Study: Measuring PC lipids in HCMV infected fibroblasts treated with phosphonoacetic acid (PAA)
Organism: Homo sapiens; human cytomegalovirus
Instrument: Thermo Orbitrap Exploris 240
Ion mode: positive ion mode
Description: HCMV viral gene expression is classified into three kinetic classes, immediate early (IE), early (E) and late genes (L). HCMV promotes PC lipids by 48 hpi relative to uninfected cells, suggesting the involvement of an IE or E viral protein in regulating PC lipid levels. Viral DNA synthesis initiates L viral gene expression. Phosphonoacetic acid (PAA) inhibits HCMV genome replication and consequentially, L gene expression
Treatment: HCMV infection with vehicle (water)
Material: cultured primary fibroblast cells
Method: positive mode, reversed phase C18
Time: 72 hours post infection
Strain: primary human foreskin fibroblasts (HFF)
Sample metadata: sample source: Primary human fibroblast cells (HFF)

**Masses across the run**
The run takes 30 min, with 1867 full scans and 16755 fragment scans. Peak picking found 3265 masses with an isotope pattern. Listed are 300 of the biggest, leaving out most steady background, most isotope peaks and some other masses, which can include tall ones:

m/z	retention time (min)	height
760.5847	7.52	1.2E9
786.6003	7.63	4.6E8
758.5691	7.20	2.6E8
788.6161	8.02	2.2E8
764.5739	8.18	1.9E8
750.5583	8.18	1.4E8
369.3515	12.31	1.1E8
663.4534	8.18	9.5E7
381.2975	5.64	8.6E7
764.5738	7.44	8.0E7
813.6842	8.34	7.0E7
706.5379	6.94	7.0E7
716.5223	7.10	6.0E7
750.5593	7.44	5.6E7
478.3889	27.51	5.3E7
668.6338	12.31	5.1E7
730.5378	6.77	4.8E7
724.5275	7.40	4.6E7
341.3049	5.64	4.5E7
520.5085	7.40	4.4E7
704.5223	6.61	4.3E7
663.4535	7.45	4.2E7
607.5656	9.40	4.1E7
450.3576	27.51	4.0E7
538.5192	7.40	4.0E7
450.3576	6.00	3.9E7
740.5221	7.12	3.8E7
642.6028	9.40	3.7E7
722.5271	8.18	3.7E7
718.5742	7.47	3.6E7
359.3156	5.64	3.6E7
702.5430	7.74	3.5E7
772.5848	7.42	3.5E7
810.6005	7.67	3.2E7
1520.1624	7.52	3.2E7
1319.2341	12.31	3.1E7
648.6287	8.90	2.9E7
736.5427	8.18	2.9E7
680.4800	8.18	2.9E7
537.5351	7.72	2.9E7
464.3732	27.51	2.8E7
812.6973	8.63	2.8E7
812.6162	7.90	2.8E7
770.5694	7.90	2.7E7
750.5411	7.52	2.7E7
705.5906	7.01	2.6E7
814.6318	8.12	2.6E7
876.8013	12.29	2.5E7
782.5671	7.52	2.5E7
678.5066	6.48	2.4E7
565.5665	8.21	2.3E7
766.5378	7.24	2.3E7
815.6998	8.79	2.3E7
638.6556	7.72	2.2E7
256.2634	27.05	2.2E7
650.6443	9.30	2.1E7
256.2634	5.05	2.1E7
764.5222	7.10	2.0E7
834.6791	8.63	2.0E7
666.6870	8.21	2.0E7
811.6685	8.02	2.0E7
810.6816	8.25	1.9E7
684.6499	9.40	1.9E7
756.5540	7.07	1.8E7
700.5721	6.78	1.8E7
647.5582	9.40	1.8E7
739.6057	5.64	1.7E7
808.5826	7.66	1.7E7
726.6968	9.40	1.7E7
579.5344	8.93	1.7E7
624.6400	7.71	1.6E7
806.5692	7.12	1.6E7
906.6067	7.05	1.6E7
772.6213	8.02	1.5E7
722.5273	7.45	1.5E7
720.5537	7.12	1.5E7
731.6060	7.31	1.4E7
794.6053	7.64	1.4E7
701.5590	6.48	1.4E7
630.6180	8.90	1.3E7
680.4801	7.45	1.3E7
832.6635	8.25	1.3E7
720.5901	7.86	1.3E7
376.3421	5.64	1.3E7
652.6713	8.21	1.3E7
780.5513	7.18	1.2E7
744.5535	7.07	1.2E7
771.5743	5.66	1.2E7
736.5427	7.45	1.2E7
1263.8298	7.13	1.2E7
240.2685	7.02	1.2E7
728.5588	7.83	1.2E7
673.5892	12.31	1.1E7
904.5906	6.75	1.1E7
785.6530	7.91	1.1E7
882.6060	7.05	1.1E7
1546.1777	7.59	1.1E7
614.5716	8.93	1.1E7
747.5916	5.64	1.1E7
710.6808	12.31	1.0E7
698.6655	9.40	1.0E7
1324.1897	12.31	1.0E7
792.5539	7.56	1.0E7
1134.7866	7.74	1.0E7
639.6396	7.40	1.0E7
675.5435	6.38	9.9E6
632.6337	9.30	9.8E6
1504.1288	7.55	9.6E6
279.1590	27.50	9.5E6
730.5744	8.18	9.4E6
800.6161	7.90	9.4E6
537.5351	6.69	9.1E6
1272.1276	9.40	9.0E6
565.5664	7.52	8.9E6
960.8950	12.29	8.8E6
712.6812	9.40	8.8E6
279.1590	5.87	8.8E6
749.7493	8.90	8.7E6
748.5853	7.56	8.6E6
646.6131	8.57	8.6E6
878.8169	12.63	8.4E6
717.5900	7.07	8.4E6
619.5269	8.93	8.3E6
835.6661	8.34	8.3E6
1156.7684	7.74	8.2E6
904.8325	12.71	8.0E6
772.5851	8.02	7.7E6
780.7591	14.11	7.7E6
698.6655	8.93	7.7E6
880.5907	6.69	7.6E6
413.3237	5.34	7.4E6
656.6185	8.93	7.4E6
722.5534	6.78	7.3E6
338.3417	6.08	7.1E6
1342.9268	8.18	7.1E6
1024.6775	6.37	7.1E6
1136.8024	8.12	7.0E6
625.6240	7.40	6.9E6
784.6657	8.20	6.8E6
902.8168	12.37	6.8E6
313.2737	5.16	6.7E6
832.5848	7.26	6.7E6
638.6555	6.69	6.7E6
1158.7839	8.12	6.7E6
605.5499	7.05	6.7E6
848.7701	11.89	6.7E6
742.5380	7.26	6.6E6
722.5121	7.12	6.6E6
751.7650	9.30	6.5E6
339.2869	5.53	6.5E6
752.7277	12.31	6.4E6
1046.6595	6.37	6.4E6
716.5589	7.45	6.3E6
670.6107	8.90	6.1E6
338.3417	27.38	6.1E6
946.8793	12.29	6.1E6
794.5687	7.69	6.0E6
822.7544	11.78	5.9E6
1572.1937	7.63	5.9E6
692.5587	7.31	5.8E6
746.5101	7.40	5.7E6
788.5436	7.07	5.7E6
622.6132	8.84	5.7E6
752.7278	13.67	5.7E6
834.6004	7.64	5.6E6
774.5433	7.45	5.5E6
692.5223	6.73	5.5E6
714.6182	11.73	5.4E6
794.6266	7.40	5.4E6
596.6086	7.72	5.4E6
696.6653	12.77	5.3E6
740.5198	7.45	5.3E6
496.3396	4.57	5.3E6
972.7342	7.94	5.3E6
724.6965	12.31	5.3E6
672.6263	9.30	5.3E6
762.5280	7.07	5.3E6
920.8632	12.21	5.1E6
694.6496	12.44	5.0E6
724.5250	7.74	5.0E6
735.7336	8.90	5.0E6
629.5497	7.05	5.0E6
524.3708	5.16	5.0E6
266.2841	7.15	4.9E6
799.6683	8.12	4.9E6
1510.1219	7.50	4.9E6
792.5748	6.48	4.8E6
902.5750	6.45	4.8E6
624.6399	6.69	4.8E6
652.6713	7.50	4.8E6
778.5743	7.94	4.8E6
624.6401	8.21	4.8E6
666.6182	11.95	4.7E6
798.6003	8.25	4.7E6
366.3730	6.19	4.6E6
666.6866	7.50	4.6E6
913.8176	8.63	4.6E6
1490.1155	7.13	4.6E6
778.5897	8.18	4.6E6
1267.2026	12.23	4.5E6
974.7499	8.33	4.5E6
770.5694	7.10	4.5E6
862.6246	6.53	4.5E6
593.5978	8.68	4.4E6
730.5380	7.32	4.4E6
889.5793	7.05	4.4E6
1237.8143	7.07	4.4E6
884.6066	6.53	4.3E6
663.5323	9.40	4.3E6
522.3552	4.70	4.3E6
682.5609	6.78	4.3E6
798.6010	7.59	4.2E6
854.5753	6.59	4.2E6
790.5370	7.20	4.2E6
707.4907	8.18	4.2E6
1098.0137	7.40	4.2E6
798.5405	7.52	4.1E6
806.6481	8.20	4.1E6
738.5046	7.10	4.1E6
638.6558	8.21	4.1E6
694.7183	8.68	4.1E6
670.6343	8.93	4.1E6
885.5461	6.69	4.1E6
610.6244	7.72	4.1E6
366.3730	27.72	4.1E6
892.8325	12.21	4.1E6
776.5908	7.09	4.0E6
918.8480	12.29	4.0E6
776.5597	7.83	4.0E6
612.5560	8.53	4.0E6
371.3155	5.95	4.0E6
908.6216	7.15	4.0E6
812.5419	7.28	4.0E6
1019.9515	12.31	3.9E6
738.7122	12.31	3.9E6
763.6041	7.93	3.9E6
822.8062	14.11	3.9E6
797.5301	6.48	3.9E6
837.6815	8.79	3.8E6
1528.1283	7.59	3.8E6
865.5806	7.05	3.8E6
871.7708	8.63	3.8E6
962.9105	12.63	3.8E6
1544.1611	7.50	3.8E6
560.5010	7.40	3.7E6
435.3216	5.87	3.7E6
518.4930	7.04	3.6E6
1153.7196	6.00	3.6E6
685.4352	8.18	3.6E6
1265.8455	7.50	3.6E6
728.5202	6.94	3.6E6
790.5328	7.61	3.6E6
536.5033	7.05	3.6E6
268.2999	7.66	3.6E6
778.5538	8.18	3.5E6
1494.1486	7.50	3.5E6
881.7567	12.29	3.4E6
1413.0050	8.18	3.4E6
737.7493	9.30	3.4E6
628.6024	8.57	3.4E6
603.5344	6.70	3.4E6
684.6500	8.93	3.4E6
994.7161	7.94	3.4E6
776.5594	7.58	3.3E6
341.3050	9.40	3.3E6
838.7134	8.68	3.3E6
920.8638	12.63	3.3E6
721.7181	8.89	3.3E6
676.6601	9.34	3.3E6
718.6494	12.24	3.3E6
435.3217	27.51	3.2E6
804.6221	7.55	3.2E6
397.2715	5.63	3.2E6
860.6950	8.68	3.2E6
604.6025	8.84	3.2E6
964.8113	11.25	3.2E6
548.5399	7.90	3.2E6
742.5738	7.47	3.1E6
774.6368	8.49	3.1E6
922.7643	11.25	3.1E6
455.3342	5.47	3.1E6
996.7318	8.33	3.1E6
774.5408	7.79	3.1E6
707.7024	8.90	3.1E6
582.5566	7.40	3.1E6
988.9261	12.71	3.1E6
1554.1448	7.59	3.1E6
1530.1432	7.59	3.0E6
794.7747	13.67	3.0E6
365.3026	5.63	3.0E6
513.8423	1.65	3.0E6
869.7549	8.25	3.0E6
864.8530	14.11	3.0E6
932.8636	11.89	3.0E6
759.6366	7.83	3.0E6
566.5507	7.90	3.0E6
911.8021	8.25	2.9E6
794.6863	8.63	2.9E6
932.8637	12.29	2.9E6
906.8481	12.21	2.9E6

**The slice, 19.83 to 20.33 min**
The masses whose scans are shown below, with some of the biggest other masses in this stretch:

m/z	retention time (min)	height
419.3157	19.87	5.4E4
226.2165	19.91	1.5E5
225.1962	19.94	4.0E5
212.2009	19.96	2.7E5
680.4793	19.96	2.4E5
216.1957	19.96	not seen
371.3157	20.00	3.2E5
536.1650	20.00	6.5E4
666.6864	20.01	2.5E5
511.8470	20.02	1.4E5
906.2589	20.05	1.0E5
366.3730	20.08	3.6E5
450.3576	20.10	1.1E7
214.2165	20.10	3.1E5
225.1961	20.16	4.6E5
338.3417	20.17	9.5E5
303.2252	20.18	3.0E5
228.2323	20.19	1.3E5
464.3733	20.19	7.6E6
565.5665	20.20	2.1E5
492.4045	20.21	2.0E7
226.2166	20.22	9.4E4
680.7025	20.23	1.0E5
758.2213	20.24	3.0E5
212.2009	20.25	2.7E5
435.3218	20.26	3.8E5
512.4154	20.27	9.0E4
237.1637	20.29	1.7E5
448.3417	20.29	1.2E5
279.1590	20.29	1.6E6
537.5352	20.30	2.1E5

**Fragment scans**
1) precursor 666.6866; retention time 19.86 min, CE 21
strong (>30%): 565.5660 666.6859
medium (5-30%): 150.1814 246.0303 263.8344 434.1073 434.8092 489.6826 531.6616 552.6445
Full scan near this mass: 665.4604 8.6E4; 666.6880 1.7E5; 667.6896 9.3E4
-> Likely inorganic or metal-containing ion.

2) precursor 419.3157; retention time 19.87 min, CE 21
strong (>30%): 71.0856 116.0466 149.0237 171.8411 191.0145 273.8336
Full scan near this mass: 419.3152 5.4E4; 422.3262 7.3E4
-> Tentative composition C26H43O4+. Likely class: Benzene and substituted derivatives.
Ranked candidates for C26H42O4 [M+H]+: 0.20 Octyl decyl phthalate, CCCCCCCCCCOC(=O)c1ccccc1C(=O)OCCCCCCCC; 0.05 Bis(3,5,5-trimethylhexyl) phthalate, CC(CCOC(=O)c1ccccc1C(=O)OCCC(C)CC(C)(C)C)CC(C)(C)C; 0.03 CCCC(C)(C)CCCOC(=O)c1ccccc1C(=O)OCCCC(C)CC(C)C; 0.72 none of these
Assigned peaks: 149.0237 C8H5O3+; 71.0856 C5H11+

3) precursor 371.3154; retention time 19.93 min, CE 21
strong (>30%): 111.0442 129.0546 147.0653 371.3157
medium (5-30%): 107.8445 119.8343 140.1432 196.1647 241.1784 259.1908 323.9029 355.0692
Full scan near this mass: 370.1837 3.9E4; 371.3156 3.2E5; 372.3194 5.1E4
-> Likely formula C22H42O4 ([M+H]+, ion C22H43O4+). Likely class: Fatty Acyls.
Assigned peaks: 371.3157 C22H43O4+ precursor; 259.1908 C14H27O4+; 147.0653 C6H11O4+; 129.0546 C6H9O3+; 111.0442 C6H7O2+

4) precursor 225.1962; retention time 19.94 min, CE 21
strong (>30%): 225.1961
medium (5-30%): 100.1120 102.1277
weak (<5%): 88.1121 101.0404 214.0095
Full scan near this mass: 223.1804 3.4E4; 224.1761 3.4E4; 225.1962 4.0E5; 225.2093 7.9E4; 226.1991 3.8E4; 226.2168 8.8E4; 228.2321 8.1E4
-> [M+H]+ of C13H24N2O: Dicyclohexylurea, O=C(NC1CCCCC1)NC1CCCCC1. Likely class: Organic carbonic acids and derivatives.
Ranked candidates for C13H24N2O [M+H]+: 0.92 Dicyclohexylurea, O=C(NC1CCCCC1)NC1CCCCC1; 0.08 none of these
Assigned peaks: 225.1961 C13H25N2O+ precursor; 102.1277 C6H16N+; 100.1120 C6H14N+ (piece *NC1CCCCC1); 88.1121 C5H14N+

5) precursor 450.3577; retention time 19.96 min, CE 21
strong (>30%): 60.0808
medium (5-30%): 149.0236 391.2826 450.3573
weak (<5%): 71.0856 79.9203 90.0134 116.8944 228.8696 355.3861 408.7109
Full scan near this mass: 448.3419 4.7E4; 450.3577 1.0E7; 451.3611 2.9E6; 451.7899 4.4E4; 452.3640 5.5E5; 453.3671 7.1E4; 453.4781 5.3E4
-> Composition C27H48NO4+; not identified further.
Assigned peaks: 450.3573 C27H48NO4+ precursor; 149.0236 C8H5O3+; 60.0808 C3H10N+

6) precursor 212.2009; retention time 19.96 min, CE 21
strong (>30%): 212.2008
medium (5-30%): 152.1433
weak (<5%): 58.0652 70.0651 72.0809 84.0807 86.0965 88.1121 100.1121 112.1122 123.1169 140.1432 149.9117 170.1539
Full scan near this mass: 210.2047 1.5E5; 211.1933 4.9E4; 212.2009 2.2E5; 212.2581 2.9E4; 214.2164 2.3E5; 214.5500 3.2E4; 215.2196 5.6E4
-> Composition C13H26NO+; not identified further.
Assigned peaks: 212.2008 C13H26NO+ precursor; 170.1539 C10H20NO+ loss of C3H6; 152.1433 C10H18N+ loss of C3H8O; 140.1432 C9H18N+ loss of C4H8O; 123.1169 C9H15+ loss of C4H11NO; 112.1122 C7H14N+; 100.1121 C6H14N+; 88.1121 C5H14N+; 86.0965 C5H12N+; 84.0807 C5H10N+; 72.0809 C4H10N+; 70.0651 C4H8N+; 58.0652 C3H8N+

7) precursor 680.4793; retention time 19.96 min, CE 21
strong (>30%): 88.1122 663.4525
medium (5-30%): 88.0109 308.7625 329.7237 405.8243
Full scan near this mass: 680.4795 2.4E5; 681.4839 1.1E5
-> Composition C42H67NO4P+; not identified further. This ion alone may not settle the call.
Assigned peaks: 663.4525 C42H64O4P+ loss of NH3

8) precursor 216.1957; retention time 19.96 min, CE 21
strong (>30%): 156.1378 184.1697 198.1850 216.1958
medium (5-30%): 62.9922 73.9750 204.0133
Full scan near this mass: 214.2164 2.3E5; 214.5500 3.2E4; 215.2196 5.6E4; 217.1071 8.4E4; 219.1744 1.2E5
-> Likely formula C12H25NO2 ([M+H]+, ion C12H26NO2+).
Assigned peaks: 216.1958 C12H26NO2+ precursor; 198.1850 C12H24NO+ loss of H2O; 184.1697 C11H22NO+ loss of CH4O; 156.1378 C9H18NO+ loss of C3H8O

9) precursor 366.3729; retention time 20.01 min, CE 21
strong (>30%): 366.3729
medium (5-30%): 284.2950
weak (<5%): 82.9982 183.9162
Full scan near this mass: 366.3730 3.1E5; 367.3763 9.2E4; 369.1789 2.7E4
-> Composition C24H48NO+; not identified further.
Ranked candidates for C24H47NO [M+H]+: 0.14 N-cyclohexyloctadecanamide, CCCCCCCCCCCCCCCCCC(=O)NC1CCCCC1; 0.86 none of these
Assigned peaks: 366.3729 C24H48NO+ precursor; 284.2950 C18H38NO+ loss of C6H10

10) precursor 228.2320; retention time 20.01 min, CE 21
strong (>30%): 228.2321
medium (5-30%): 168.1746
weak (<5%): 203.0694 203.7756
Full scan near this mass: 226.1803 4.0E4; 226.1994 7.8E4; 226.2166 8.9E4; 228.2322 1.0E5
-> Composition C14H30NO+; not identified further.
Assigned peaks: 228.2321 C14H30NO+ precursor; 168.1746 C11H22N+ loss of C3H8O

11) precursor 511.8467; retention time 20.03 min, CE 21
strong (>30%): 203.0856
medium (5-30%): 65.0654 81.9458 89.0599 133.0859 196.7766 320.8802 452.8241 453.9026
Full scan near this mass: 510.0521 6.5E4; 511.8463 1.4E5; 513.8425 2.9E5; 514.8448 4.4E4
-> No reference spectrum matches. Formula: undetermined.

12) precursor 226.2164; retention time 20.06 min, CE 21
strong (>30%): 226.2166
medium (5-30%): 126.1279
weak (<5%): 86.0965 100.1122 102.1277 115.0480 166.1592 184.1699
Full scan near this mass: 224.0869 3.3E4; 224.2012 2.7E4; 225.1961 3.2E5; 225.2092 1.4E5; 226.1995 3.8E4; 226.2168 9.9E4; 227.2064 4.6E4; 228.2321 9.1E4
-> Tentative composition C14H28NO+.
Assigned peaks: 226.2166 C14H28NO+ precursor; 184.1699 C11H22NO+ loss of C3H6; 166.1592 C11H20N+ loss of C3H8O; 126.1279 C8H16N+; 102.1277 C6H16N+; 100.1122 C6H14N+; 86.0965 C5H12N+

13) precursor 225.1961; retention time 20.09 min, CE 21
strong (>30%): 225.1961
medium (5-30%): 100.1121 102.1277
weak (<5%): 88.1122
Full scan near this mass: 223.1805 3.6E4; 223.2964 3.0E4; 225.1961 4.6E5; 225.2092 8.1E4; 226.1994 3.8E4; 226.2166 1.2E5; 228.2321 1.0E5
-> [M+H]+ of C13H24N2O: Dicyclohexylurea, O=C(NC1CCCCC1)NC1CCCCC1. Likely class: Organic carbonic acids and derivatives.
Ranked candidates for C13H24N2O [M+H]+: 0.92 Dicyclohexylurea, O=C(NC1CCCCC1)NC1CCCCC1; 0.08 none of these
Assigned peaks: 225.1961 C13H25N2O+ precursor; 102.1277 C6H16N+; 100.1121 C6H14N+ (piece *NC1CCCCC1); 88.1122 C5H14N+

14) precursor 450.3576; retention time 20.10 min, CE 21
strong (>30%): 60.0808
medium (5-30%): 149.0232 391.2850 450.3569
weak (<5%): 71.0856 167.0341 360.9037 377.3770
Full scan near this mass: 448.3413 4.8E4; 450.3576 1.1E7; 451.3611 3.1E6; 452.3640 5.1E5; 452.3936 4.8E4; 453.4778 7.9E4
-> Composition C27H48NO4+; not identified further.
Assigned peaks: 450.3569 C27H48NO4+ precursor; 391.2850 C24H39O4+ loss of C3H9N; 149.0232 C8H5O3+; 60.0808 C3H10N+

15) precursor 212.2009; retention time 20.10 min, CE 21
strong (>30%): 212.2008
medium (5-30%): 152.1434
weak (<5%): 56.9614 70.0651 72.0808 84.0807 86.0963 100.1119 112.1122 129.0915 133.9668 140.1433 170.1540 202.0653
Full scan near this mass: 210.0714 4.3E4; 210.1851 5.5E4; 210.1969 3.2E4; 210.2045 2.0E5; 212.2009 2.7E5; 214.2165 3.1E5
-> Composition C13H26NO+; not identified further.
Assigned peaks: 212.2008 C13H26NO+ precursor; 170.1540 C10H20NO+ loss of C3H6; 152.1434 C10H18N+ loss of C3H8O; 140.1433 C9H18N+ loss of C4H8O; 112.1122 C7H14N+; 100.1119 C6H14N+; 86.0963 C5H12N+; 84.0807 C5H10N+; 72.0808 C4H10N+; 70.0651 C4H8N+

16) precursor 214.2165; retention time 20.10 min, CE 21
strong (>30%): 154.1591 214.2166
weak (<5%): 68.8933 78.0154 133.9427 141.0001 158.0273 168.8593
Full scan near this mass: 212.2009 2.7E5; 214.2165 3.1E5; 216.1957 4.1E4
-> Composition C13H28NO+; not identified further.
Assigned peaks: 214.2166 C13H28NO+ precursor; 154.1591 C10H20N+ loss of C3H8O

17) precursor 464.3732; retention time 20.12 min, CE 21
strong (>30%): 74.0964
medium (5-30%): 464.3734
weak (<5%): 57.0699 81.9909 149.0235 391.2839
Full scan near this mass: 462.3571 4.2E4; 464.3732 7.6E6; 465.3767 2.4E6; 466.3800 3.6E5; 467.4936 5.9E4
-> Tentative composition C28H50NO4+.
Assigned peaks: 464.3734 C28H50NO4+ precursor; 74.0964 C4H12N+

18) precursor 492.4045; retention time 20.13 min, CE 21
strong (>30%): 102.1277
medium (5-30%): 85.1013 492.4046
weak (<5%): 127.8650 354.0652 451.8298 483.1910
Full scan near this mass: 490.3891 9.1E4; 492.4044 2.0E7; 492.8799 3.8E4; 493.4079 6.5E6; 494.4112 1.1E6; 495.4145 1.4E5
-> Tentative composition C30H54NO4+.
Assigned peaks: 492.4046 C30H54NO4+ precursor; 102.1277 C6H16N+; 85.1013 C6H13+

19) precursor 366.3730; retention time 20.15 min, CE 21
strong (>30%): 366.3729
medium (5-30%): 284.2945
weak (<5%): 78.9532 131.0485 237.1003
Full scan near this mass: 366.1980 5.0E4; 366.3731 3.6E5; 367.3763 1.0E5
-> Composition C24H48NO+; not identified further.
Assigned peaks: 366.3729 C24H48NO+ precursor; 284.2945 C18H38NO+ loss of C6H10

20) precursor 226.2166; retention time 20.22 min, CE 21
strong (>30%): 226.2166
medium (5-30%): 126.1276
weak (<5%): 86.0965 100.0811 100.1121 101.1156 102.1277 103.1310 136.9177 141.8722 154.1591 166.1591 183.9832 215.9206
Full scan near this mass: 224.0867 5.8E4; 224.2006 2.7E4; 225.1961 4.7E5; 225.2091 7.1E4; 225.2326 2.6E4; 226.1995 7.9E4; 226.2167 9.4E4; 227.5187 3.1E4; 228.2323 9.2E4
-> Tentative composition C14H28NO+.
Assigned peaks: 226.2166 C14H28NO+ precursor; 166.1591 C11H20N+ loss of C3H8O; 154.1591 C10H20N+ loss of C4H8O; 126.1276 C8H16N+; 102.1277 C6H16N+; 100.1121 C6H14N+; 86.0965 C5H12N+

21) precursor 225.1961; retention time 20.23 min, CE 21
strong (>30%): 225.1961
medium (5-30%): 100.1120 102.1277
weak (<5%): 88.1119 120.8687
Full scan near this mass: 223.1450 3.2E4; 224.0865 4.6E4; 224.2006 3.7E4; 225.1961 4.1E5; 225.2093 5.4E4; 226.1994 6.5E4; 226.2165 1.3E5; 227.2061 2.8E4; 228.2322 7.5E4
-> [M+H]+ of C13H24N2O: Dicyclohexylurea, O=C(NC1CCCCC1)NC1CCCCC1. Likely class: Organic carbonic acids and derivatives.
Ranked candidates for C13H24N2O [M+H]+: 0.92 Dicyclohexylurea, O=C(NC1CCCCC1)NC1CCCCC1; 0.08 none of these
Assigned peaks: 225.1961 C13H25N2O+ precursor; 102.1277 C6H16N+; 100.1120 C6H14N+ (piece *NC1CCCCC1); 88.1119 C5H14N+

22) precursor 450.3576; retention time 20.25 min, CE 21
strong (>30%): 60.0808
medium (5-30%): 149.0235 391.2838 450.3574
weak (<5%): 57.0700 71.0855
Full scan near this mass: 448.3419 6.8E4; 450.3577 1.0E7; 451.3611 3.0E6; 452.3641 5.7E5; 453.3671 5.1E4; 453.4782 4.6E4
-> Composition C27H48NO4+; not identified further.
Assigned peaks: 450.3574 C27H48NO4+ precursor; 391.2838 C24H39O4+ loss of C3H9N; 149.0235 C8H5O3+; 60.0808 C3H10N+

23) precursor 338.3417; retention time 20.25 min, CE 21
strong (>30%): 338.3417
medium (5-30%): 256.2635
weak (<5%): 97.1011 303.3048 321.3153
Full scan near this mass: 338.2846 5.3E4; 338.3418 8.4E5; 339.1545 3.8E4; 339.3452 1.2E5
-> Likely formula C22H43NO ([M+H]+, ion C22H44NO+).
Ranked candidates for C22H43NO [M+H]+: 0.11 N-cyclohexylhexadecanamide, CCCCCCCCCCCCCCCC(=O)NC1CCCCC1; 0.89 none of these
Assigned peaks: 338.3417 C22H44NO+ precursor; 321.3153 C22H41O+ loss of NH3; 303.3048 C22H39+ loss of H2O + NH3; 256.2635 C16H34NO+ loss of C6H10; 97.1011 C7H13+

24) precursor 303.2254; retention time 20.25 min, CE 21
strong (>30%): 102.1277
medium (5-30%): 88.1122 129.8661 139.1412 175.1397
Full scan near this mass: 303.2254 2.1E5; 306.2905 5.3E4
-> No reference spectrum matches. Formula: undetermined.

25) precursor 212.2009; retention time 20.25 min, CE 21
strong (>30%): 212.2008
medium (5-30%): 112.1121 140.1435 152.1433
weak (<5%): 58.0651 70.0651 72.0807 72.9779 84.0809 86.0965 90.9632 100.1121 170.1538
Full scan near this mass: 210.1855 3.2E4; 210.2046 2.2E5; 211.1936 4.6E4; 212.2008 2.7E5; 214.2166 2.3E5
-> Composition C13H26NO+; not identified further.
Assigned peaks: 212.2008 C13H26NO+ precursor; 170.1538 C10H20NO+ loss of C3H6; 152.1433 C10H18N+ loss of C3H8O; 140.1435 C9H18N+ loss of C4H8O; 112.1121 C7H14N+; 100.1121 C6H14N+; 86.0965 C5H12N+; 84.0809 C5H10N+; 72.0807 C4H10N+; 70.0651 C4H8N+; 58.0651 C3H8N+

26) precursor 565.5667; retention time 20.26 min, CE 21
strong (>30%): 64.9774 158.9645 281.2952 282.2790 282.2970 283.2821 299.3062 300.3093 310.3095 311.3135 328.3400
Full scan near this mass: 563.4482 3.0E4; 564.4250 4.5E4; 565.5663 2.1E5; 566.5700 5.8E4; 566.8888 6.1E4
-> Composition C36H73N2O2+; not identified further. Some main peaks are unassigned, so the spectrum may be mixed.

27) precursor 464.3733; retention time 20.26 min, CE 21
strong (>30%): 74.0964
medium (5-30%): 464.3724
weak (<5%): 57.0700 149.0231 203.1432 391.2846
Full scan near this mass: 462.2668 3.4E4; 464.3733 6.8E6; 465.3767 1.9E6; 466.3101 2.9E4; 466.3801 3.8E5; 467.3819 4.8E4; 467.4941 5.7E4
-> Tentative composition C28H50NO4+.
Assigned peaks: 464.3724 C28H50NO4+ precursor; 74.0964 C4H12N+

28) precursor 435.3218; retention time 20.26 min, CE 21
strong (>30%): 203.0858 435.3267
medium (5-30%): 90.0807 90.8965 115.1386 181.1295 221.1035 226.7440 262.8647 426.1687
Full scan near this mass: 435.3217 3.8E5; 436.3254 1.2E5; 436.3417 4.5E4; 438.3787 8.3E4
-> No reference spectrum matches. Ranked ion formulas (unconfirmed): C25H43N2O4+ 0.17.

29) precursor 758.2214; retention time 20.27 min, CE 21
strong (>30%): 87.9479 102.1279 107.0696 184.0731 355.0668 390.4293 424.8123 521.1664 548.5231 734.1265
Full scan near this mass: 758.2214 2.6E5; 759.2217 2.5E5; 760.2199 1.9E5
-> Likely siloxane background ion. A better scan would help confirm this.

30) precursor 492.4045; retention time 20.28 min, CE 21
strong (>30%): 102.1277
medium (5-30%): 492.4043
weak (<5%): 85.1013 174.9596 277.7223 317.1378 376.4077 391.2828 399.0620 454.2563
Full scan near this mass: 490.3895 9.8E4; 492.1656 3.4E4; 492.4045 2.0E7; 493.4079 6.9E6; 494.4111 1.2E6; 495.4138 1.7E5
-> [M+H]+ of C30H53NO4; best candidate, uncertain: CCCCCCNC(=O)CCC(C)C1CCC2C3C(O)CC4CC(O)CCC4(C)C3CC(O)C12C.
Ranked candidates for C30H53NO4 [M+H]+: 0.51 CCCCCCNC(=O)CCC(C)C1CCC2C3C(O)CC4CC(O)CCC4(C)C3CC(O)C12C; 0.04 CCCCCCNC(=O)CCC(C)C1CCC2C3C(O)C(O)C4CC(O)CCC4(C)C3CCC12C (in silico); 0.45 none of these
Assigned peaks: 492.4043 C30H54NO4+ precursor; 102.1277 C6H16N+; 85.1013 C6H13+

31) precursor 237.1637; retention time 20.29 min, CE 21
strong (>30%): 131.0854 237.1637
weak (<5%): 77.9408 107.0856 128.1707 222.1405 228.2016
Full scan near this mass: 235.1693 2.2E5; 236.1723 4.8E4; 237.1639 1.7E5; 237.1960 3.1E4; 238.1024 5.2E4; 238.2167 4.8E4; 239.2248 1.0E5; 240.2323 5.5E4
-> Composition C18H21+; not identified further.
Assigned peaks: 237.1637 C18H21+ precursor; 131.0854 C10H11+; 107.0856 C8H11+

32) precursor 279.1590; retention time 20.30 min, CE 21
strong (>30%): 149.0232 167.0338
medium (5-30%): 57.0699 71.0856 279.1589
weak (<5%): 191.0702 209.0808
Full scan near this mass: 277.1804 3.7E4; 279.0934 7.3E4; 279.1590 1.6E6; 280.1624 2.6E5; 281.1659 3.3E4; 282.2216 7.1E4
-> [M+H]+ of C16H22O4; best candidate, uncertain: MEHP, CCCCC(CC)COC(=O)c1ccccc1C(=O)O.
Ranked candidates for C16H22O4 [M+H]+: 0.67 MEHP, CCCCC(CC)COC(=O)c1ccccc1C(=O)O; 0.04 Octyl hydrogen phthalate, CCCCCCCCOC(=O)c1ccccc1C(=O)O; 0.29 none of these
Assigned peaks: 279.1589 C16H23O4+ precursor; 167.0338 C8H7O4+; 149.0232 C8H5O3+; 71.0856 C5H11+; 57.0699 C4H9+

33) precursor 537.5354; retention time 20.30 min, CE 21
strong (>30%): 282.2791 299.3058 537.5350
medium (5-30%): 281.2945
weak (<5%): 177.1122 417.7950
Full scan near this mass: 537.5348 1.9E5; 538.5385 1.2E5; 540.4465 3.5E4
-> [M+H]+ of C34H68N2O2; a weak lead is N-[2-(hexadecanoylamino)ethyl]hexadecanamide, CCCCCCCCCCCCCCCC(=O)NCCNC(=O)CCCCCCCCCCCCCCC or something close to it. Likely class: Fatty Acyls.
Ranked candidates for C34H68N2O2 [M+H]+: 0.40 N-[2-(hexadecanoylamino)ethyl]hexadecanamide, CCCCCCCCCCCCCCCC(=O)NCCNC(=O)CCCCCCCCCCCCCCC; 0.60 none of these
Assigned peaks: 537.5350 C34H69N2O2+ precursor; 299.3058 C18H39N2O+; 282.2791 C18H36NO+; 281.2945 C18H37N2+

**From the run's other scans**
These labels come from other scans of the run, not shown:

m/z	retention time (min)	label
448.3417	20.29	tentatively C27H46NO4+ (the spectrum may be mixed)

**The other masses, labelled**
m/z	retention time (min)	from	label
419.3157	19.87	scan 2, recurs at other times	tentatively C26H43O4+ (perhaps background, or a peak's tail)
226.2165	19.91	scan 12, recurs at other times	tentatively C14H28NO+ (perhaps background, or a peak's tail)
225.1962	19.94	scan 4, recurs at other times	Dicyclohexylurea, C13H24N2O [M+H]+, usually a lab contaminant (perhaps background, or a peak's tail)
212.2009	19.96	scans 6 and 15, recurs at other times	C13H26NO+ (perhaps background, or a peak's tail)
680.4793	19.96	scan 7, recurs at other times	probably C42H67NO4P+ (perhaps background, or a peak's tail)
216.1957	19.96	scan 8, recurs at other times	probably C12H25NO2 [M+H]+ (not in the survey scan, so doubtful) (perhaps background, or a peak's tail)
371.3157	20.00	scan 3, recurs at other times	probably C22H42O4 [M+H]+ (perhaps background, or a peak's tail)
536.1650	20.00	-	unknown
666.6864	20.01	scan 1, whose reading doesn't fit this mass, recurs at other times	unknown (perhaps background, or a peak's tail)
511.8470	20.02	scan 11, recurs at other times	unknown (perhaps background, or a peak's tail)
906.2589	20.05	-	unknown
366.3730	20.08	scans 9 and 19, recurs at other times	C24H48NO+ (perhaps background, or a peak's tail)
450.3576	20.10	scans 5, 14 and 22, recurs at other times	C27H48NO4+ (perhaps background, or a peak's tail)
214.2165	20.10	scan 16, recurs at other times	C13H28NO+ (perhaps background, or a peak's tail)
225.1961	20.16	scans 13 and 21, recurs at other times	Dicyclohexylurea, C13H24N2O [M+H]+, usually a lab contaminant (perhaps background, or a peak's tail)
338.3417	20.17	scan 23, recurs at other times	probably C22H43NO [M+H]+ (perhaps background, or a peak's tail)
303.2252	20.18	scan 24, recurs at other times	unknown (perhaps background, or a peak's tail)
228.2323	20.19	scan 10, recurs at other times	C14H30NO+ (perhaps background, or a peak's tail)
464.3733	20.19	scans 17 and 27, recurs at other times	tentatively C28H50NO4+ (perhaps background, or a peak's tail)
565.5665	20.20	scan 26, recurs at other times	probably C36H73N2O2+ (the spectrum may be mixed) (perhaps background, or a peak's tail)
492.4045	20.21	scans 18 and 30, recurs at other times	tentatively CCCCCCNC(=O)CCC(C)C1CCC2C3C(O)CC4CC(O)CCC4(C)C3CC(O)C12C, C30H53NO4 [M+H]+ (perhaps background, or a peak's tail)
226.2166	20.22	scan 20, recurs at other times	tentatively C14H28NO+ (perhaps background, or a peak's tail)
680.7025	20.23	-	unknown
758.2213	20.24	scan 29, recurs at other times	probably a siloxane background ion (perhaps background, or a peak's tail)
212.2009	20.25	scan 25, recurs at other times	C13H26NO+ (perhaps background, or a peak's tail)
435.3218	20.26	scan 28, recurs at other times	unknown (perhaps background, or a peak's tail)
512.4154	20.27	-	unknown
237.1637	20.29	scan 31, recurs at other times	C18H21+ (perhaps background, or a peak's tail)
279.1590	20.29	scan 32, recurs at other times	tentatively MEHP, C16H22O4 [M+H]+, usually a lab contaminant (perhaps background, or a peak's tail)
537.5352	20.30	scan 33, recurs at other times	tentatively N-[2-(hexadecanoylamino)ethyl]hexadecanamide or an isomer, C34H68N2O2 [M+H]+, usually a lab contaminant (perhaps background, or a peak's tail)